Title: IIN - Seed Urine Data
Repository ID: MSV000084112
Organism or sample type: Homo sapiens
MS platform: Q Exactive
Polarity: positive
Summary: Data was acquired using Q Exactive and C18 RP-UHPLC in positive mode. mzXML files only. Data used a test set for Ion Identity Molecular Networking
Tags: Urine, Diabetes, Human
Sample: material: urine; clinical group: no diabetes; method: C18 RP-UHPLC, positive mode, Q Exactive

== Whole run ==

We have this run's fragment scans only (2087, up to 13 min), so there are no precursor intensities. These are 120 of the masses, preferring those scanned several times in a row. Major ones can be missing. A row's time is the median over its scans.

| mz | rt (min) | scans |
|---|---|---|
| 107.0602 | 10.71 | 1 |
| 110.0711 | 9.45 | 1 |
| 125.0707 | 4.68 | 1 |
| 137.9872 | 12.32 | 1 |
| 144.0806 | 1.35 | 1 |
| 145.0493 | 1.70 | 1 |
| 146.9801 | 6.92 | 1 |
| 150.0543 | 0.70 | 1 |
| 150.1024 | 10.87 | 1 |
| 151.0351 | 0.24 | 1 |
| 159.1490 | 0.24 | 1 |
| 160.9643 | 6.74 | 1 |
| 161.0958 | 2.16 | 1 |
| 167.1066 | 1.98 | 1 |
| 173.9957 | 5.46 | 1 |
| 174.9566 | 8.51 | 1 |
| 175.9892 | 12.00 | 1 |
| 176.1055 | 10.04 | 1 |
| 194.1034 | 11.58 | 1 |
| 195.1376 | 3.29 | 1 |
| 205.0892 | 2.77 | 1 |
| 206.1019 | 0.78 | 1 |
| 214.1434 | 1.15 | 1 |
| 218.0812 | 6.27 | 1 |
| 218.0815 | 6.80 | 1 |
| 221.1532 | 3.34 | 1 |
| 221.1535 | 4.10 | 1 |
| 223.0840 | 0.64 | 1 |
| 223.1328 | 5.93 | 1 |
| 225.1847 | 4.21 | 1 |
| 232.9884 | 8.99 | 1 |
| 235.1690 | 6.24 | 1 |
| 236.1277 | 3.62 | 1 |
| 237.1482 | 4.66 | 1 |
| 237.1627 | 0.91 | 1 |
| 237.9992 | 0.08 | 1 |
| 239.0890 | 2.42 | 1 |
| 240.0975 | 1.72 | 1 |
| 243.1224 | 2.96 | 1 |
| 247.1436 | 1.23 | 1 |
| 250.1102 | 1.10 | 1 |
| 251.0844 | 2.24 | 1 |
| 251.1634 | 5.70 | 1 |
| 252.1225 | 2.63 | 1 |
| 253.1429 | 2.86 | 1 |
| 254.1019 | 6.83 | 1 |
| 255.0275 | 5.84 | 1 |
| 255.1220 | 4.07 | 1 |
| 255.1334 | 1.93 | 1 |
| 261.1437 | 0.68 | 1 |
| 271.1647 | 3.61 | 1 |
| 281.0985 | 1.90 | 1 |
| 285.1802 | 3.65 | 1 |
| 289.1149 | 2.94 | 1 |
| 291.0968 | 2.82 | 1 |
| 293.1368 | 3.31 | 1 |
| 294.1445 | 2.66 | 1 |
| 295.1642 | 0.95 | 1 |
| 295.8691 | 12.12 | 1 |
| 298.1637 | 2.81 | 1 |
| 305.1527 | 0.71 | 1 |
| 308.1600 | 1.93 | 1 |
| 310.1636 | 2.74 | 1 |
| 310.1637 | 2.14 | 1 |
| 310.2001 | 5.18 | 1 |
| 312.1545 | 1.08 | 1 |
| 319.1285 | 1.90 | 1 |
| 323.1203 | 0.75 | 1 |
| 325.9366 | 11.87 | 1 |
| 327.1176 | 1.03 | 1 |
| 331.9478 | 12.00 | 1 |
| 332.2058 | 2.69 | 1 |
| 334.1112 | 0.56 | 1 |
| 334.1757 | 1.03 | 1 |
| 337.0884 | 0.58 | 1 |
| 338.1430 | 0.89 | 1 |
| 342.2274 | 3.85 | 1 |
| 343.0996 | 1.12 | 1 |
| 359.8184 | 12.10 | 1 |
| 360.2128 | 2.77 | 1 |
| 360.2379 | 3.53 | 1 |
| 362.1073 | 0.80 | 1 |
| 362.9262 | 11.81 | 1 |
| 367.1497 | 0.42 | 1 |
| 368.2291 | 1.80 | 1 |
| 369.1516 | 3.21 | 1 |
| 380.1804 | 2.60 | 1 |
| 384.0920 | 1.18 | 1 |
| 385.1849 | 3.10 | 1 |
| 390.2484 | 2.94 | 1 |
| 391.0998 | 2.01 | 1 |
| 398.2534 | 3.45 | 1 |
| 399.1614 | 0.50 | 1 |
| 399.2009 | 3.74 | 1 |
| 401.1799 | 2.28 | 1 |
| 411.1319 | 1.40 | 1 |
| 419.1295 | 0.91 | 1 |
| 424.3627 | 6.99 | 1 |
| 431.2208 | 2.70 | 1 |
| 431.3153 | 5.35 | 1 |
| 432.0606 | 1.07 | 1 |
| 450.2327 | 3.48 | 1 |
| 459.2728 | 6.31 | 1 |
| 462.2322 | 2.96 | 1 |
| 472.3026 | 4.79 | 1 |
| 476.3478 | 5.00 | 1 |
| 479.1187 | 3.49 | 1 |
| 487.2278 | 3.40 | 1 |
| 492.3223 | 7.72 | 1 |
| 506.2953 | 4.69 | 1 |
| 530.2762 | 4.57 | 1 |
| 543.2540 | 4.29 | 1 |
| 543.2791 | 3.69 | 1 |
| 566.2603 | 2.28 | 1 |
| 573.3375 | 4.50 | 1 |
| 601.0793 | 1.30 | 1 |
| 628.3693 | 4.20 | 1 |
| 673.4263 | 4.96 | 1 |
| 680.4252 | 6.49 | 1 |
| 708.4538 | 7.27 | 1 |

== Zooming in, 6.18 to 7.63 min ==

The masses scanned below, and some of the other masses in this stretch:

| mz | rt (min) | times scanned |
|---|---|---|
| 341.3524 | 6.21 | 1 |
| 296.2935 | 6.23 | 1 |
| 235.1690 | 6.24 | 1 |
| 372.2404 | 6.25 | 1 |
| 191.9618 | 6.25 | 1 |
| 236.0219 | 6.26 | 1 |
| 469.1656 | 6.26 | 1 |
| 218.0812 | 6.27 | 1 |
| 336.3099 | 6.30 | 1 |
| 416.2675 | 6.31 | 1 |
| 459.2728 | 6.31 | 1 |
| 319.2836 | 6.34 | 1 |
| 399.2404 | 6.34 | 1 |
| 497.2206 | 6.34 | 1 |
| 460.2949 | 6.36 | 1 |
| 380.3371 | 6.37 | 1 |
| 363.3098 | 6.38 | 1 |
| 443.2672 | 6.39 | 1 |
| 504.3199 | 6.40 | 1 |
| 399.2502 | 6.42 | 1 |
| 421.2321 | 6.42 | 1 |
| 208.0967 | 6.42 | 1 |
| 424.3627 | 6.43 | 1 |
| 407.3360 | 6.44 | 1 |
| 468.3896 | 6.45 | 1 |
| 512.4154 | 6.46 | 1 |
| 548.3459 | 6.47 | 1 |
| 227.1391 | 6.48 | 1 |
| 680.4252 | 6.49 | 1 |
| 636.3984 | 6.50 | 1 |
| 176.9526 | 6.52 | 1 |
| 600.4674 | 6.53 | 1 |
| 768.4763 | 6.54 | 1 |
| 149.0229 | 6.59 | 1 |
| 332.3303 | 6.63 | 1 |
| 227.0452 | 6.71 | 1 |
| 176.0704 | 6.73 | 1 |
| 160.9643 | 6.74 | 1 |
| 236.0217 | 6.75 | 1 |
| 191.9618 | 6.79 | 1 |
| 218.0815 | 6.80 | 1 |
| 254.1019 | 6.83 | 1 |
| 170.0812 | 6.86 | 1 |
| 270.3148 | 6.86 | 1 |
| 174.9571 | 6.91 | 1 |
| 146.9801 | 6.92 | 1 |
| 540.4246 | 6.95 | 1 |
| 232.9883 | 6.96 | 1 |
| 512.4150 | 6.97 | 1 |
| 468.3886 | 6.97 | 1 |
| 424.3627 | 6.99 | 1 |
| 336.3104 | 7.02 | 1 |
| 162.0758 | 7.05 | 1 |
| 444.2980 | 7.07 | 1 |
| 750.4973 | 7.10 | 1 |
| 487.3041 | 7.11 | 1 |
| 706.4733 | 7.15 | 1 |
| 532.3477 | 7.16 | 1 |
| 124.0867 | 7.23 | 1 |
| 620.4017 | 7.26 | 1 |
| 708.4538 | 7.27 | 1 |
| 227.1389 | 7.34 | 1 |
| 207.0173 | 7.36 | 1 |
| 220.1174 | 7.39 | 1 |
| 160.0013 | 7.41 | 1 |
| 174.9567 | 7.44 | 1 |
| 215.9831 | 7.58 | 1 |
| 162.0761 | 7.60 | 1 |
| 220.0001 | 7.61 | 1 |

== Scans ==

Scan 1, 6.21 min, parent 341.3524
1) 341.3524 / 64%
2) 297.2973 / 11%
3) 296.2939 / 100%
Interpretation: Likely N-[3-(dimethylamino)propyl]hexadecanamide, CCCCCCCCCCCCCCCC(=O)NCCCN(C)C or a close isomer (C21H44N2O, [M+H]+). Class: Fatty Acyls.
Assigned peaks:
296.2939: C19H38NO+ (C2H7N lost)
341.3524: C21H45N2O+ precursor

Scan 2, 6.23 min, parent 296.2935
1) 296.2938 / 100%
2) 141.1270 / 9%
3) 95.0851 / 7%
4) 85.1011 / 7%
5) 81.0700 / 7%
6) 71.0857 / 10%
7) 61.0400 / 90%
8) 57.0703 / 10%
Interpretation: Low-mass fragments fit 95.0851 C7H11+, 85.1011 C6H13+, 81.0700 C6H9+, 71.0857 C5H11+, 57.0703 C4H9+.

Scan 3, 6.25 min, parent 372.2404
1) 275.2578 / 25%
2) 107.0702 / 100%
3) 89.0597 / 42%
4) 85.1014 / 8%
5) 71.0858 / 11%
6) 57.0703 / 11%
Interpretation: [M+NH4]+ of C16H34O6S; a weak lead is 2-(2-dodecoxyethoxy)ethyl hydrogen sulfate, CCCCCCCCCCCCOCCOCCOS(=O)(=O)O or something close to it. Class: Organic sulfuric acids and derivatives.
Assigned peaks:
57.0703: C4H9+
71.0858: C5H11+
85.1014: C6H13+
89.0597: C4H9O2+
107.0702: C4H11O3+
275.2578: C16H35O3+ (H3NO3S lost)

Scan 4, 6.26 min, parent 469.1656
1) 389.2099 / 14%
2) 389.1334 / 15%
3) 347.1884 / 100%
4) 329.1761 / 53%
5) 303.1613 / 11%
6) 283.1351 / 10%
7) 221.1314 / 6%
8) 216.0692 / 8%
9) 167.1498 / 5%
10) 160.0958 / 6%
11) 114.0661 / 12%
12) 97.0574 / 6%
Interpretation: Neutral losses: SO3 to 389.2099. Low-mass fragments fit 114.0661 C4H8N3O+.

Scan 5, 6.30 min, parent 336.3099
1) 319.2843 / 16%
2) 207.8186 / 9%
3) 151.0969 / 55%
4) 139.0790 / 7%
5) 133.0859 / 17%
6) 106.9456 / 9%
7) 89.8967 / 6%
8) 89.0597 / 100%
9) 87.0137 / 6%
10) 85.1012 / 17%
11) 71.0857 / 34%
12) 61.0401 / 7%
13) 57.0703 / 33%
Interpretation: Triethylene Glycol Monododecyl Ether, CCCCCCCCCCCCOCCOCCOCCO or a close isomer (C18H38O4, [M+NH4]+). Class: Organooxygen compounds.
Assigned peaks:
57.0703: C4H9+
71.0857: C5H11+
85.1012: C6H13+
151.0969: C6H15O4+
319.2843: C18H39O4+ (NH3 lost)
Chance of each structure for C18H38O4 [M+NH4]+:
Triethylene Glycol Monododecyl Ether, CCCCCCCCCCCCOCCOCCOCCO (0.39)
2-[2-[2-(10-methylundecoxy)ethoxy]ethoxy]ethanol, CC(C)CCCCCCCCCOCCOCCOCCO (0.03)
other (0.58)

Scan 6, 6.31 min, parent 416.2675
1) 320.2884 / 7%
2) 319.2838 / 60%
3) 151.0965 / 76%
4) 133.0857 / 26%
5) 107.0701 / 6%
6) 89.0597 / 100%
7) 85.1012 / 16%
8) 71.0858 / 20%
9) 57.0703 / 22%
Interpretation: [M+NH4]+ of C18H38O7S; a weak lead is 2-[2-(2-dodecoxyethoxy)ethoxy]ethyl hydrogen sulfate, CCCCCCCCCCCCOCCOCCOCCOS(=O)(=O)O or something close to it. Class: Organic sulfuric acids and derivatives.
Assigned peaks:
57.0703: C4H9+
71.0858: C5H11+
85.1012: C6H13+
89.0597: C4H9O2+
107.0701: C4H11O3+
133.0857: C6H13O3+
151.0965: C6H15O4+
319.2838: C18H39O4+ (H3NO3S lost)

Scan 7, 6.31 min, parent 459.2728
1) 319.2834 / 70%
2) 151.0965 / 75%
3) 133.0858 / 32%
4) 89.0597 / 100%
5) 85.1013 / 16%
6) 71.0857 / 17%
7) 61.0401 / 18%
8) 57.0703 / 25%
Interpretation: Low-mass fragments fit 151.0965 C6H15O4+, 133.0858 C6H13O3+, 89.0597 C4H9O2+, 85.1013 C6H13+, 71.0857 C5H11+, 57.0703 C4H9+. Commonly read as 133.0858 (polyethylene glycol unit), 89.0597 (polyethylene glycol unit), though other structures fit.

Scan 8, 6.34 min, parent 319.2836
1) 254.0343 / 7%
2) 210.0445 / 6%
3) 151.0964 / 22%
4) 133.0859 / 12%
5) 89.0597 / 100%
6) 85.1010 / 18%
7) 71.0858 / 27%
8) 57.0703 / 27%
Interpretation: Appears at about the same time as scan 5, and the two masses fit one molecule, C18H38O4, as [M+NH4]+ there and [M+H]+ here. [M+H]+, C18H38O4, CCCCCCCCCCCCOCCOCCOCCO, Triethylene Glycol Monododecyl Ether [level 2] Chain, branch and double-bond positions are not determined.
Assigned peaks:
57.0703: C4H9+
71.0858: C5H11+
85.1010: C6H13+
151.0964: C6H15O4+

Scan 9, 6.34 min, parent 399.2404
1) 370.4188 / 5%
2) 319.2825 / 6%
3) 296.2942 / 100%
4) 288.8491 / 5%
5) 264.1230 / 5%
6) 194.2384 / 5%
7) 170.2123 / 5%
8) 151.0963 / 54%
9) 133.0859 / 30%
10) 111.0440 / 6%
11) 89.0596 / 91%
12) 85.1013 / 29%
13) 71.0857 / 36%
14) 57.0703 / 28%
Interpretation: Comes out with scan 6, and the two masses fit one molecule, C18H38O7S, as [M+NH4]+ there and [M+H]+ here. The ion is then C18H39O7S+.
Assigned peaks:
57.0703: C4H9+
71.0857: C5H11+
85.1013: C6H13+
89.0596: C4H9O2+
111.0440: C6H7O2+
133.0859: C6H13O3+
151.0963: C6H15O4+
319.2825: C18H39O4+ (SO3 lost)
Chance of each structure for C18H38O7S [M+H]+:
2-[2-(2-dodecoxyethoxy)ethoxy]ethyl hydrogen sulfate, CCCCCCCCCCCCOCCOCCOCCOS(=O)(=O)O (0.48)
other (0.52)

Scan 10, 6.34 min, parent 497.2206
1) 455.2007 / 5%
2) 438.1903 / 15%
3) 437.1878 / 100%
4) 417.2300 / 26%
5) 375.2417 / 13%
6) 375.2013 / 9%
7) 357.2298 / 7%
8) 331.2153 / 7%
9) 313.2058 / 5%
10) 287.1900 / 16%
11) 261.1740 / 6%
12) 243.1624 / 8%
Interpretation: Candidate ion formulas, none certain: C26H33N4O4S+, score 0.14.

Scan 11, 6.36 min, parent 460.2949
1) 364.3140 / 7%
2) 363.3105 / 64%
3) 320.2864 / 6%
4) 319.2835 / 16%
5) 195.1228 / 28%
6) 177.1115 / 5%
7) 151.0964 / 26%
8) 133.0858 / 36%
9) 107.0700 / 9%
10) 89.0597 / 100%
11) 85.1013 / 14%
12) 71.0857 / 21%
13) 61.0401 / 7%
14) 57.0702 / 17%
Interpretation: Likely CCCCCCCCCCCCOCCOCCOCCOCCOS(=O)(=O)O or a close isomer (C20H42O8S, [M+NH4]+). Class: Organic sulfuric acids and derivatives.
Assigned peaks:
57.0702: C4H9+
71.0857: C5H11+
85.1013: C6H13+
89.0597: C4H9O2+
107.0700: C4H11O3+
133.0858: C6H13O3+
151.0964: C6H15O4+
177.1115: C8H17O4+
195.1228: C8H19O5+
319.2835: C18H39O4+
363.3105: C20H43O5+ (H3NO3S lost)

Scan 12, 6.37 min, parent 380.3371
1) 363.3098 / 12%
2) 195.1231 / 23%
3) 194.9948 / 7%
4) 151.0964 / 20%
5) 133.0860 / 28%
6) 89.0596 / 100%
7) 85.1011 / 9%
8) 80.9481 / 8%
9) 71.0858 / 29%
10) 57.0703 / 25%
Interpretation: Likely 3,6,9,12-Tetraoxatetracosan-1-ol, CCCCCCCCCCCCOCCOCCOCCOCCO or a close isomer (C20H42O5, [M+NH4]+). Class: Organooxygen compounds.
Assigned peaks:
57.0703: C4H9+
71.0858: C5H11+
85.1011: C6H13+
151.0964: C6H15O4+
195.1231: C8H19O5+
363.3098: C20H43O5+ (NH3 lost)

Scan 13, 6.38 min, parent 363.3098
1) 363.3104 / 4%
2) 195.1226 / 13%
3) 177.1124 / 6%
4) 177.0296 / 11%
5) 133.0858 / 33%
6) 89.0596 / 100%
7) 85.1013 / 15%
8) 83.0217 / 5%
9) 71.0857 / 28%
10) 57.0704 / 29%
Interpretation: Appears at about the same time as scan 12, and together they fit one molecule, C20H42O5, as [M+NH4]+ there and [M+H]+ here. C20H42O5, [M+H]+: 3,6,9,12-Tetraoxatetracosan-1-ol or an isomer (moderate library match). C(CCCCC)CCCCCCOCCOCCOCCOCCO Chain isomers are possible.
Assigned peaks:
57.0704: C4H9+
71.0857: C5H11+
85.1013: C6H13+
195.1226: C8H19O5+
363.3104: C20H43O5+ precursor

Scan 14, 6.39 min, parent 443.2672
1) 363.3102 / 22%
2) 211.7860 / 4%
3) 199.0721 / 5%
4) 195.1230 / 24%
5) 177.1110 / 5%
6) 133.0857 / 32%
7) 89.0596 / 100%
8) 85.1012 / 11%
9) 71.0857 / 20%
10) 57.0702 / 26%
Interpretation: Comes out with scan 11, and the two masses fit one molecule, C20H42O8S, as [M+NH4]+ there and [M+H]+ here. [M+H]+ of C20H42O8S; a weak lead is CCCCCCCCCCCCOCCOCCOCCOCCOS(=O)(=O)O or something close to it. Class: Organic sulfuric acids and derivatives.
Assigned peaks:
57.0702: C4H9+
71.0857: C5H11+
85.1012: C6H13+
89.0596: C4H9O2+
133.0857: C6H13O3+
177.1110: C8H17O4+
195.1230: C8H19O5+
363.3102: C20H43O5+ (SO3 lost)

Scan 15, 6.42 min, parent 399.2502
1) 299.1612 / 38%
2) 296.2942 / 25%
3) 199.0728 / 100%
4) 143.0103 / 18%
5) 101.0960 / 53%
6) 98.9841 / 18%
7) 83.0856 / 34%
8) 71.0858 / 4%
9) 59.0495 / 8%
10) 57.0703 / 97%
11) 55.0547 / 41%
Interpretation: C18H39O7P, seen as [M+H]+; assigned to Tri(butoxyethyl)phosphate, CCCCOCCOP(=O)(OCCOCCCC)OCCOCCCC. Class: Organic phosphoric acids and derivatives.
Assigned peaks:
55.0547: C4H7+
57.0703: C4H9+ (*CCCC)
59.0495: C3H7O+
71.0858: C5H11+
83.0856: C6H11+
98.9841: H4O4P+
101.0960: C6H13O+ (*CCOCCCC)
143.0103: C2H8O5P+
199.0728: C6H16O5P+
299.1612: C12H28O6P+ (*OP(=O)(OCCOCCCC)OCCOCCCC)
Chance of each structure for C18H39O7P [M+H]+:
Tri(butoxyethyl)phosphate, CCCCOCCOP(=O)(OCCOCCCC)OCCOCCCC (0.97)
other (0.03)

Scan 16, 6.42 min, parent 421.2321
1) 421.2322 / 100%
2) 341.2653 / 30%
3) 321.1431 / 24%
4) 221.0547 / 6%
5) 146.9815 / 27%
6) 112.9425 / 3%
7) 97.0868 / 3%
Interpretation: Comes out with scan 15, and together they fit one molecule, C18H39O7P, as [M+H]+ there and [M+Na]+ here. That would make the ion C18H39NaO7P+.
Assigned peaks:
146.9815: C2H5NaO4P+
221.0547: C6H15NaO5P+
321.1431: C12H27NaO6P+
341.2653: C18H38NaO4+ (HPO3 lost)
421.2322: C18H39NaO7P+ precursor
Chance of each structure for C18H39O7P [M+Na]+:
Tri(butoxyethyl)phosphate, CCCCOCCOP(=O)(OCCOCCCC)OCCOCCCC (0.16)
other (0.84)

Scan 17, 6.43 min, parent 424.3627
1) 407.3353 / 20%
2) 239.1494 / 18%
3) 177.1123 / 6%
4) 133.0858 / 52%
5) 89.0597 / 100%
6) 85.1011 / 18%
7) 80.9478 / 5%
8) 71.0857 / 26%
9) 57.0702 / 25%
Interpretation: Laureth-5, CCCCCCCCCCCCOCCOCCOCCOCCOCCO or a close isomer (C22H46O6, [M+NH4]+). Class: Organooxygen compounds.
Assigned peaks:
57.0702: C4H9+
71.0857: C5H11+
85.1011: C6H13+
239.1494: C10H23O6+
407.3353: C22H47O6+ (NH3 lost)
Chance of each structure for C22H46O6 [M+NH4]+:
Laureth-5, CCCCCCCCCCCCOCCOCCOCCOCCOCCO (0.34)
CCCCCC(C)CCCCCOCCOCCOCCOCCOCCO (0.07)
CCCCCCCCC(C)CCOCCOCCOCCOCCOCCO (0.06)
CCCCCCC(C)CCCCOCCOCCOCCOCCOCCO (0.03)
other (0.50)

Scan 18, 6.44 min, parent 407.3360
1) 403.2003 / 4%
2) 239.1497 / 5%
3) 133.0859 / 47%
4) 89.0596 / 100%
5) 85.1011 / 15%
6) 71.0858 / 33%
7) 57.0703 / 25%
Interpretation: Comes out with scan 17, and together they fit one molecule, C22H46O6, as [M+NH4]+ there and [M+H]+ here. Tentative: Laureth-5 (C22H46O6, [M+H]+), CCCCCCCCCCCCOCCOCCOCCOCCOCCO, or a close isomer. The spectrum does not place double bonds or branches. Belongs to Organic oxygen compounds / Organooxygen compounds.
Assigned peaks:
57.0703: C4H9+
71.0858: C5H11+
85.1011: C6H13+
239.1497: C10H23O6+

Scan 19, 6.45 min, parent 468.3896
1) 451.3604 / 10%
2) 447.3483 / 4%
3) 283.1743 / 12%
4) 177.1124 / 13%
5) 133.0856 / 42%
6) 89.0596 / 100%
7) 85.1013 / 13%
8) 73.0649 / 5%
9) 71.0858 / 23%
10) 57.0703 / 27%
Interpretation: [M+NH4]+ of C24H50O7; a weak lead is Hexaethylene glycol monododecyl ether, CCCCCCCCCCCCOCCOCCOCCOCCOCCOCCO or something close to it. Class: Organooxygen compounds.
Assigned peaks:
57.0703: C4H9+
71.0858: C5H11+
73.0649: C4H9O+
85.1013: C6H13+
283.1743: C12H27O7+
451.3604: C24H51O7+ (NH3 lost)

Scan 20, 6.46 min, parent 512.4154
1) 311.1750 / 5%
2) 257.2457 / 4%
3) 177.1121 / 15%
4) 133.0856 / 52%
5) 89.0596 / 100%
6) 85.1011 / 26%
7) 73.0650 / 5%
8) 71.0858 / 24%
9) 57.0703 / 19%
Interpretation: [M+NH4]+ of C26H54O8; a weak lead is Dodecylheptaglycol, CCCCCCCCCCCCOCCOCCOCCOCCOCCOCCOCCO or something close to it. Class: Organooxygen compounds.
Assigned peaks:
57.0703: C4H9+
71.0858: C5H11+
73.0650: C4H9O+
85.1011: C6H13+
89.0596: C4H9O2+
133.0856: C6H13O3+
177.1121: C8H17O4+

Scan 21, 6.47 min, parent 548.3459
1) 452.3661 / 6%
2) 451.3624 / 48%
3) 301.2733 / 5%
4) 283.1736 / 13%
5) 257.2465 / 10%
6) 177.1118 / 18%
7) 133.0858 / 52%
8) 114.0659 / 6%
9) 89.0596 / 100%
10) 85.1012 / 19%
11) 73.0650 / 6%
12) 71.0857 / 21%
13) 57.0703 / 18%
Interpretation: [M+NH4]+ of C24H50O10S; a weak lead is CCCCCCCCCCCCOCCOCCOCCOCCOCCOCCOS(=O)(=O)O or something close to it. Class: Organic sulfuric acids and derivatives.
Assigned peaks:
57.0703: C4H9+
71.0857: C5H11+
73.0650: C4H9O+
85.1012: C6H13+
89.0596: C4H9O2+
133.0858: C6H13O3+
177.1118: C8H17O4+
257.2465: C16H33O2+
301.2733: C18H37O3+
451.3624: C24H51O7+ (H3NO3S lost)

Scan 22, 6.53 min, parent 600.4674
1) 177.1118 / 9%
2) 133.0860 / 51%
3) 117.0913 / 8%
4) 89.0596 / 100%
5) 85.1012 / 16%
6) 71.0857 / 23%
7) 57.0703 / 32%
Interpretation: [M+NH4]+, C30H62O10, CCCCCCCCCCCCOCCOCCOCCOCCOCCOCCOCCOCCOCCO, Polidocanol [level 2] Chain isomers are possible. Compound class: Organooxygen compounds.
Assigned peaks:
57.0703: C4H9+
71.0857: C5H11+
85.1012: C6H13+
89.0596: C4H9O2+
117.0913: C6H13O2+
133.0860: C6H13O3+
177.1118: C8H17O4+

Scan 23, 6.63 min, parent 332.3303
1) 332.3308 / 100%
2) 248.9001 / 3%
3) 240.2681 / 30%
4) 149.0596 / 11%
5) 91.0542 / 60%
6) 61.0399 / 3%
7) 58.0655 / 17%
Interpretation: Benzyl-dimethyl-tetradecylammonium, CCCCCCCCCCCCCC[N+](C)(C)Cc1ccccc1 or a close isomer (C23H42N, [M]+). Class: Benzene and substituted derivatives.
Assigned peaks:
58.0655: C3H8N+
91.0542: C7H7+
240.2681: C16H34N+ (C7H8 lost)
332.3308: C23H42N+ precursor

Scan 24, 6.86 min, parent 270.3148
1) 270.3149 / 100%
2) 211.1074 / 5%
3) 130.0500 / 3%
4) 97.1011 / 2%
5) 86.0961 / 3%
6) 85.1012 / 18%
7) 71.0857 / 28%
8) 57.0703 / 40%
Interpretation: Ion formula C18H40N+; adduct and structure open. Class: Organonitrogen compounds.
Assigned peaks:
57.0703: C4H9+
71.0857: C5H11+
85.1012: C6H13+
86.0961: C5H12N+
97.1011: C7H13+
270.3149: C18H40N+ precursor

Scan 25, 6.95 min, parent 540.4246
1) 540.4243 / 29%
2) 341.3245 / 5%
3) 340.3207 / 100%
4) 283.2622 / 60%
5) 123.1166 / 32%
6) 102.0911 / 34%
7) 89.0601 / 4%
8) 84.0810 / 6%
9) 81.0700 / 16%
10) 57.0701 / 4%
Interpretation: Ion formula C31H58NO6+; adduct and structure open. Class: Fatty Acyls.
Assigned peaks:
57.0701: C4H9+
81.0700: C6H9+
84.0810: C5H10N+
102.0911: C5H12NO+
123.1166: C9H15+
283.2622: C18H35O2+
340.3207: C21H42NO2+
540.4243: C31H58NO6+ precursor

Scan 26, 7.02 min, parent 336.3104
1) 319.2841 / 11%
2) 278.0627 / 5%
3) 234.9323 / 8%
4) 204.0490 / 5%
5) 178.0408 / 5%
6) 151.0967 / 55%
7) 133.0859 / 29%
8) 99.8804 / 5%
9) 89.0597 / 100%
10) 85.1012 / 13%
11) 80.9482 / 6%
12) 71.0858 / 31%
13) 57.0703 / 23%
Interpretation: Triethylene Glycol Monododecyl Ether, CCCCCCCCCCCCOCCOCCOCCO or a close isomer (C18H38O4, [M+NH4]+). Class: Organooxygen compounds.
Assigned peaks:
57.0703: C4H9+
71.0858: C5H11+
85.1012: C6H13+
151.0967: C6H15O4+
319.2841: C18H39O4+ (NH3 lost)
Chance of each structure for C18H38O4 [M+NH4]+:
Triethylene Glycol Monododecyl Ether, CCCCCCCCCCCCOCCOCCOCCO (0.39)
2-[2-[2-(10-methylundecoxy)ethoxy]ethoxy]ethanol, CC(C)CCCCCCCCCOCCOCCOCCO (0.03)
other (0.58)

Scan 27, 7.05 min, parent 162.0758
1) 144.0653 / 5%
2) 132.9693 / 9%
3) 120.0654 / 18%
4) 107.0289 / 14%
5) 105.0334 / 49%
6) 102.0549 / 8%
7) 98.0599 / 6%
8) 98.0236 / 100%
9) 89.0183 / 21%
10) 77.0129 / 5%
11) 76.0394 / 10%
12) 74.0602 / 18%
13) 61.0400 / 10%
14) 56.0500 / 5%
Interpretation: C6H12NO4+; most likely C6H11NO4 as [M+H]+. No structure assigned.
Assigned peaks:
56.0500: C3H6N+
74.0602: C3H8NO+ (C3H4O3 lost)
76.0394: C2H6NO2+ (C4H6O2 lost)
98.0236: C4H4NO2+
98.0599: C5H8NO+ (CH2O2 + H2O lost)
102.0549: C4H8NO2+ (C2H4O2 lost)
120.0654: C4H10NO3+ (C2H2O lost)
144.0653: C6H10NO3+ (H2O lost)
Chance of each structure for C6H11NO4 [M+H]+:
N-acetyl-threonine, CC(=O)NC(C(=O)O)C(C)O (0.06)
3-hydroxybutyroyl glycine, CC(O)CC(=O)NCC(=O)O (0.04)
other (0.90)

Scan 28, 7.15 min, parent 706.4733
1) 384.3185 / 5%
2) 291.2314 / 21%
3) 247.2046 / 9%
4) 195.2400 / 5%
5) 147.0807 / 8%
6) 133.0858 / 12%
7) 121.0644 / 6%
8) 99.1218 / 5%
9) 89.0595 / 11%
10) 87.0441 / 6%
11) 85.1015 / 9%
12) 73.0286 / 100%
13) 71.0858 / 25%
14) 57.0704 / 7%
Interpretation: C36H68NO12+; most likely C36H64O12 as [M+NH4]+. No structure assigned.
Assigned peaks:
57.0704: C4H9+
71.0858: C5H11+
73.0286: C3H5O2+
85.1015: C6H13+
87.0441: C4H7O2+
89.0595: C4H9O2+
121.0644: C8H9O+
133.0858: C6H13O3+
147.0807: C10H11O+
247.2046: C17H27O+
291.2314: C19H31O2+
Chance of each structure for C36H64O12 [M+NH4]+:
CCCCCCCCCc1ccc(OCCOCCOCCOCCOCCOCCOCCOCCOCCOCCOC=O)cc1 (in silico) (0.15)
CCCCCCCCCc1ccc(OCCOCCOCCOCCOCCOCCOCCOCCOCCOCC(=O)OC)cc1 (0.08)
CCCCCCCCCc1ccc(OCCOCCOCCOCCOCCOCCOCCOCCOCCOCCC(=O)O)cc1 (0.07)
other (0.70)

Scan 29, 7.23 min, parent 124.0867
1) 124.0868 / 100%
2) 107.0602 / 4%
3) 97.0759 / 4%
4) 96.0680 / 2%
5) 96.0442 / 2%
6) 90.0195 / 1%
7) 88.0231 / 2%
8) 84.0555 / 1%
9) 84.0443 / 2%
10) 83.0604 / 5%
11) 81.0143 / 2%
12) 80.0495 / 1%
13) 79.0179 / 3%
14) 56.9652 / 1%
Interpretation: Ion formula C6H10N3+; adduct and structure open. Class: Diazines.
Assigned peaks:
80.0495: C5H6N+ (CH4N2 lost)
83.0604: C4H7N2+ (C2H3N lost)
84.0555: C3H6N3+ (C3H4 lost)
97.0759: C5H9N2+ (HCN lost)
107.0602: C6H7N2+ (NH3 lost)
124.0868: C6H10N3+ precursor

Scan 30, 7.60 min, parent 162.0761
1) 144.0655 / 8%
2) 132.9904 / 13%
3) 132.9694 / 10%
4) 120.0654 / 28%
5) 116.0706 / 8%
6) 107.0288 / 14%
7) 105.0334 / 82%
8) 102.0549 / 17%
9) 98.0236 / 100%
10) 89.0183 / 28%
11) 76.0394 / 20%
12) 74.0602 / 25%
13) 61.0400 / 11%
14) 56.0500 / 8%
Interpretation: C6H12NO4+; most likely C6H11NO4 as [M+H]+. No structure assigned.
Assigned peaks:
56.0500: C3H6N+
74.0602: C3H8NO+ (C3H4O3 lost)
76.0394: C2H6NO2+ (C4H6O2 lost)
98.0236: C4H4NO2+
102.0549: C4H8NO2+ (C2H4O2 lost)
116.0706: C5H10NO2+ (CH2O2 lost)
120.0654: C4H10NO3+ (C2H2O lost)
144.0655: C6H10NO3+ (H2O lost)
Chance of each structure for C6H11NO4 [M+H]+:
N-acetyl-threonine, CC(=O)NC(C(=O)O)C(C)O (0.06)
3-hydroxybutyroyl glycine, CC(O)CC(=O)NCC(=O)O (0.04)
other (0.90)

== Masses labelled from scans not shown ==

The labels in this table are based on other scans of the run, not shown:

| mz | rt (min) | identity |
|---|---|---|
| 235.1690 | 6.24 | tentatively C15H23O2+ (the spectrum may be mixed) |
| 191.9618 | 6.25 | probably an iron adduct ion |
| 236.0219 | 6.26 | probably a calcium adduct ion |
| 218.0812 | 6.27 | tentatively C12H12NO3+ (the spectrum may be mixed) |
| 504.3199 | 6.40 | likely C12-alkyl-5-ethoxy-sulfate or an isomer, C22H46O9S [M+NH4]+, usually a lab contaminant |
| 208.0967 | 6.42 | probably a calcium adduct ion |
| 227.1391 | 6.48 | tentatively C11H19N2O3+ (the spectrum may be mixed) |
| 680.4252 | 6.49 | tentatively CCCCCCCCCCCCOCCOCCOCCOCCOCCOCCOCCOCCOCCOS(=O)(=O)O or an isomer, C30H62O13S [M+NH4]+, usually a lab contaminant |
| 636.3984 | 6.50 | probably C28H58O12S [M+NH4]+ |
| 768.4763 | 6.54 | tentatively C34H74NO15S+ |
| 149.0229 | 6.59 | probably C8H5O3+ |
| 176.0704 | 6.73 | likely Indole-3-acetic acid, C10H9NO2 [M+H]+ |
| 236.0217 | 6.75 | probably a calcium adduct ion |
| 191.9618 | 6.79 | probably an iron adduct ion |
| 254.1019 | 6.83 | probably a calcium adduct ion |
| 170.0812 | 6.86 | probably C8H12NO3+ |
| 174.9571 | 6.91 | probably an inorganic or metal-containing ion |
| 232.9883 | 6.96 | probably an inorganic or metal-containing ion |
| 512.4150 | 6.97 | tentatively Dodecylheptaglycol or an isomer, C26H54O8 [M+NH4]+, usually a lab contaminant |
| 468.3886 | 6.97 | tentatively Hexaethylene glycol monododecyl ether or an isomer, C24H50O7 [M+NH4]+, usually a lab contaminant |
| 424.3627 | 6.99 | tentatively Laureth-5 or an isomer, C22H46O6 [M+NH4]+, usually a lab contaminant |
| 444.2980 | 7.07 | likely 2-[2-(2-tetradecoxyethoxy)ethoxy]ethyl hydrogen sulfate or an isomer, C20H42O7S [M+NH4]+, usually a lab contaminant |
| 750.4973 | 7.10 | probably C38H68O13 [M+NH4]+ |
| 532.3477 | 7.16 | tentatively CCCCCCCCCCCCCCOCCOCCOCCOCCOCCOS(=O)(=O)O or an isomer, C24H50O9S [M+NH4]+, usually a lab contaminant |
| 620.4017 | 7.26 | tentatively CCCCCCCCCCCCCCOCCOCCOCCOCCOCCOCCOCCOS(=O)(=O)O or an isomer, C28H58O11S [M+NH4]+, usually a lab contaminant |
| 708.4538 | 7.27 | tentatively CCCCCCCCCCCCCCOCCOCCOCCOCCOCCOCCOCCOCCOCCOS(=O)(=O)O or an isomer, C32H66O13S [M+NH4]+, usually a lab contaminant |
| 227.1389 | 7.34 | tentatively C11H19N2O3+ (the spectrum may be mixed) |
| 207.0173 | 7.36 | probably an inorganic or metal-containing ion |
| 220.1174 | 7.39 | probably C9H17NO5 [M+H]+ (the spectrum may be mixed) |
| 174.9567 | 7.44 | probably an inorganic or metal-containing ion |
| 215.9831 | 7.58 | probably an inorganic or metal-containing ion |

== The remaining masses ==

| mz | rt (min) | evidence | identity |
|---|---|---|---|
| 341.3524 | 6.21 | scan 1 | likely N-[3-(dimethylamino)propyl]hexadecanamide or an isomer, C21H44N2O [M+H]+, usually a lab contaminant |
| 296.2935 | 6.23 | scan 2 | no label |
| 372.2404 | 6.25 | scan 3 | tentatively 2-(2-dodecoxyethoxy)ethyl hydrogen sulfate or an isomer, C16H34O6S [M+NH4]+, usually a lab contaminant |
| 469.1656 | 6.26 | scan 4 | no label |
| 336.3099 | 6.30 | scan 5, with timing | probably [M+NH4]+ of the molecule that gives 319.2836 (putatively Triethylene Glycol Monododecyl Ether or an isomer), usually a lab contaminant |
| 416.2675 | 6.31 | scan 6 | tentatively 2-[2-(2-dodecoxyethoxy)ethoxy]ethyl hydrogen sulfate or an isomer, C18H38O7S [M+NH4]+, usually a lab contaminant |
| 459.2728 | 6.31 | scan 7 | no label |
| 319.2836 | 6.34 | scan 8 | putatively Triethylene Glycol Monododecyl Ether or an isomer, C18H38O4 [M+H]+, usually a lab contaminant |
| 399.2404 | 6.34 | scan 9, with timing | probably [M+H]+ of the molecule that gives 416.2675 (C18H38O7S), usually a lab contaminant |
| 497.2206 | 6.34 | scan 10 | no label |
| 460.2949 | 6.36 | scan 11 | likely CCCCCCCCCCCCOCCOCCOCCOCCOS(=O)(=O)O or an isomer, C20H42O8S [M+NH4]+, usually a lab contaminant |
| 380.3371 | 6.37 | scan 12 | likely 3,6,9,12-Tetraoxatetracosan-1-ol or an isomer, C20H42O5 [M+NH4]+, usually a lab contaminant |
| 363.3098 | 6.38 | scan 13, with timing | probably [M+H]+ of the molecule that gives 380.3371 (likely 3,6,9,12-Tetraoxatetracosan-1-ol or an isomer), usually a lab contaminant |
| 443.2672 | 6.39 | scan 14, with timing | probably [M+H]+ of the molecule that gives 460.2949 (likely CCCCCCCCCCCCOCCOCCOCCOCCOS(=O)(=O)O or an isomer), usually a lab contaminant |
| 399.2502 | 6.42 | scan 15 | Tri(butoxyethyl)phosphate, C18H39O7P [M+H]+, usually a lab contaminant |
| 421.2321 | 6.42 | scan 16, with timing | probably [M+Na]+ of the molecule that gives 399.2502 (Tri(butoxyethyl)phosphate), usually a lab contaminant |
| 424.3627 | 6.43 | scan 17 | Laureth-5 or an isomer, C22H46O6 [M+NH4]+, usually a lab contaminant |
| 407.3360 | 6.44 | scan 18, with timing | probably [M+H]+ of the molecule that gives 424.3627 (Laureth-5 or an isomer), usually a lab contaminant |
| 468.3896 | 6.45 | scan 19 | tentatively Hexaethylene glycol monododecyl ether or an isomer, C24H50O7 [M+NH4]+, usually a lab contaminant |
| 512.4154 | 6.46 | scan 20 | tentatively Dodecylheptaglycol or an isomer, C26H54O8 [M+NH4]+, usually a lab contaminant |
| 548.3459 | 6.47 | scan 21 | tentatively CCCCCCCCCCCCOCCOCCOCCOCCOCCOCCOS(=O)(=O)O or an isomer, C24H50O10S [M+NH4]+, usually a lab contaminant |
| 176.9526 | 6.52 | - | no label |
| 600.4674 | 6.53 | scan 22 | putatively Polidocanol or an isomer, C30H62O10 [M+NH4]+, usually a lab contaminant |
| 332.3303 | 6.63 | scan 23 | Benzyl-dimethyl-tetradecylammonium or an isomer, C23H42N [M]+, usually a lab contaminant |
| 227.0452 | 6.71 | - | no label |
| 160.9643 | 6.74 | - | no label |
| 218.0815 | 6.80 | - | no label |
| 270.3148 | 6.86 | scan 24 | C18H40N+ |
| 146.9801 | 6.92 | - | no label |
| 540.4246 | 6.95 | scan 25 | C31H58NO6+ |
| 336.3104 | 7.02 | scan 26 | Triethylene Glycol Monododecyl Ether or an isomer, C18H38O4 [M+NH4]+, usually a lab contaminant |
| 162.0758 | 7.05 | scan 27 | probably C6H11NO4 [M+H]+ |
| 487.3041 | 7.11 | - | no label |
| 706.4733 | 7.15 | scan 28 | probably C36H64O12 [M+NH4]+ |
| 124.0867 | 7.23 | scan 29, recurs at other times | C6H10N3+ (perhaps background, or a peak's tail) |
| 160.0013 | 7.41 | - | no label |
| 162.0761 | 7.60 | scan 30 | probably C6H11NO4 [M+H]+ |
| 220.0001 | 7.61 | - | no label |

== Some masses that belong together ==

- At 6.31 min, 2 masses probably come from one molecule, tentatively 2-[2-(2-dodecoxyethoxy)ethoxy]ethyl hydrogen sulfate or an isomer (C18H38O7S), usually a lab contaminant: 416.2675 [M+NH4]+ and 399.2404 [M+H]+.
- At 6.34 min, 2 masses probably come from one molecule, putatively Triethylene Glycol Monododecyl Ether or an isomer (C18H38O4), usually a lab contaminant: 319.2836 [M+H]+ and 336.3099 [M+NH4]+.
- At 6.36 min, 2 masses probably come from one molecule, likely CCCCCCCCCCCCOCCOCCOCCOCCOS(=O)(=O)O or an isomer (C20H42O8S), usually a lab contaminant: 460.2949 [M+NH4]+ and 443.2672 [M+H]+.
- At 6.37 min, 2 masses probably come from one molecule, likely 3,6,9,12-Tetraoxatetracosan-1-ol or an isomer (C20H42O5), usually a lab contaminant: 380.3371 [M+NH4]+ and 363.3098 [M+H]+.
- At 6.42 min, 2 masses probably come from one molecule, Tri(butoxyethyl)phosphate (C18H39O7P), usually a lab contaminant: 399.2502 [M+H]+ and 421.2321 [M+Na]+.
- At 6.43 min, 2 masses probably come from one molecule, Laureth-5 or an isomer (C22H46O6), usually a lab contaminant: 424.3627 [M+NH4]+ and 407.3360 [M+H]+.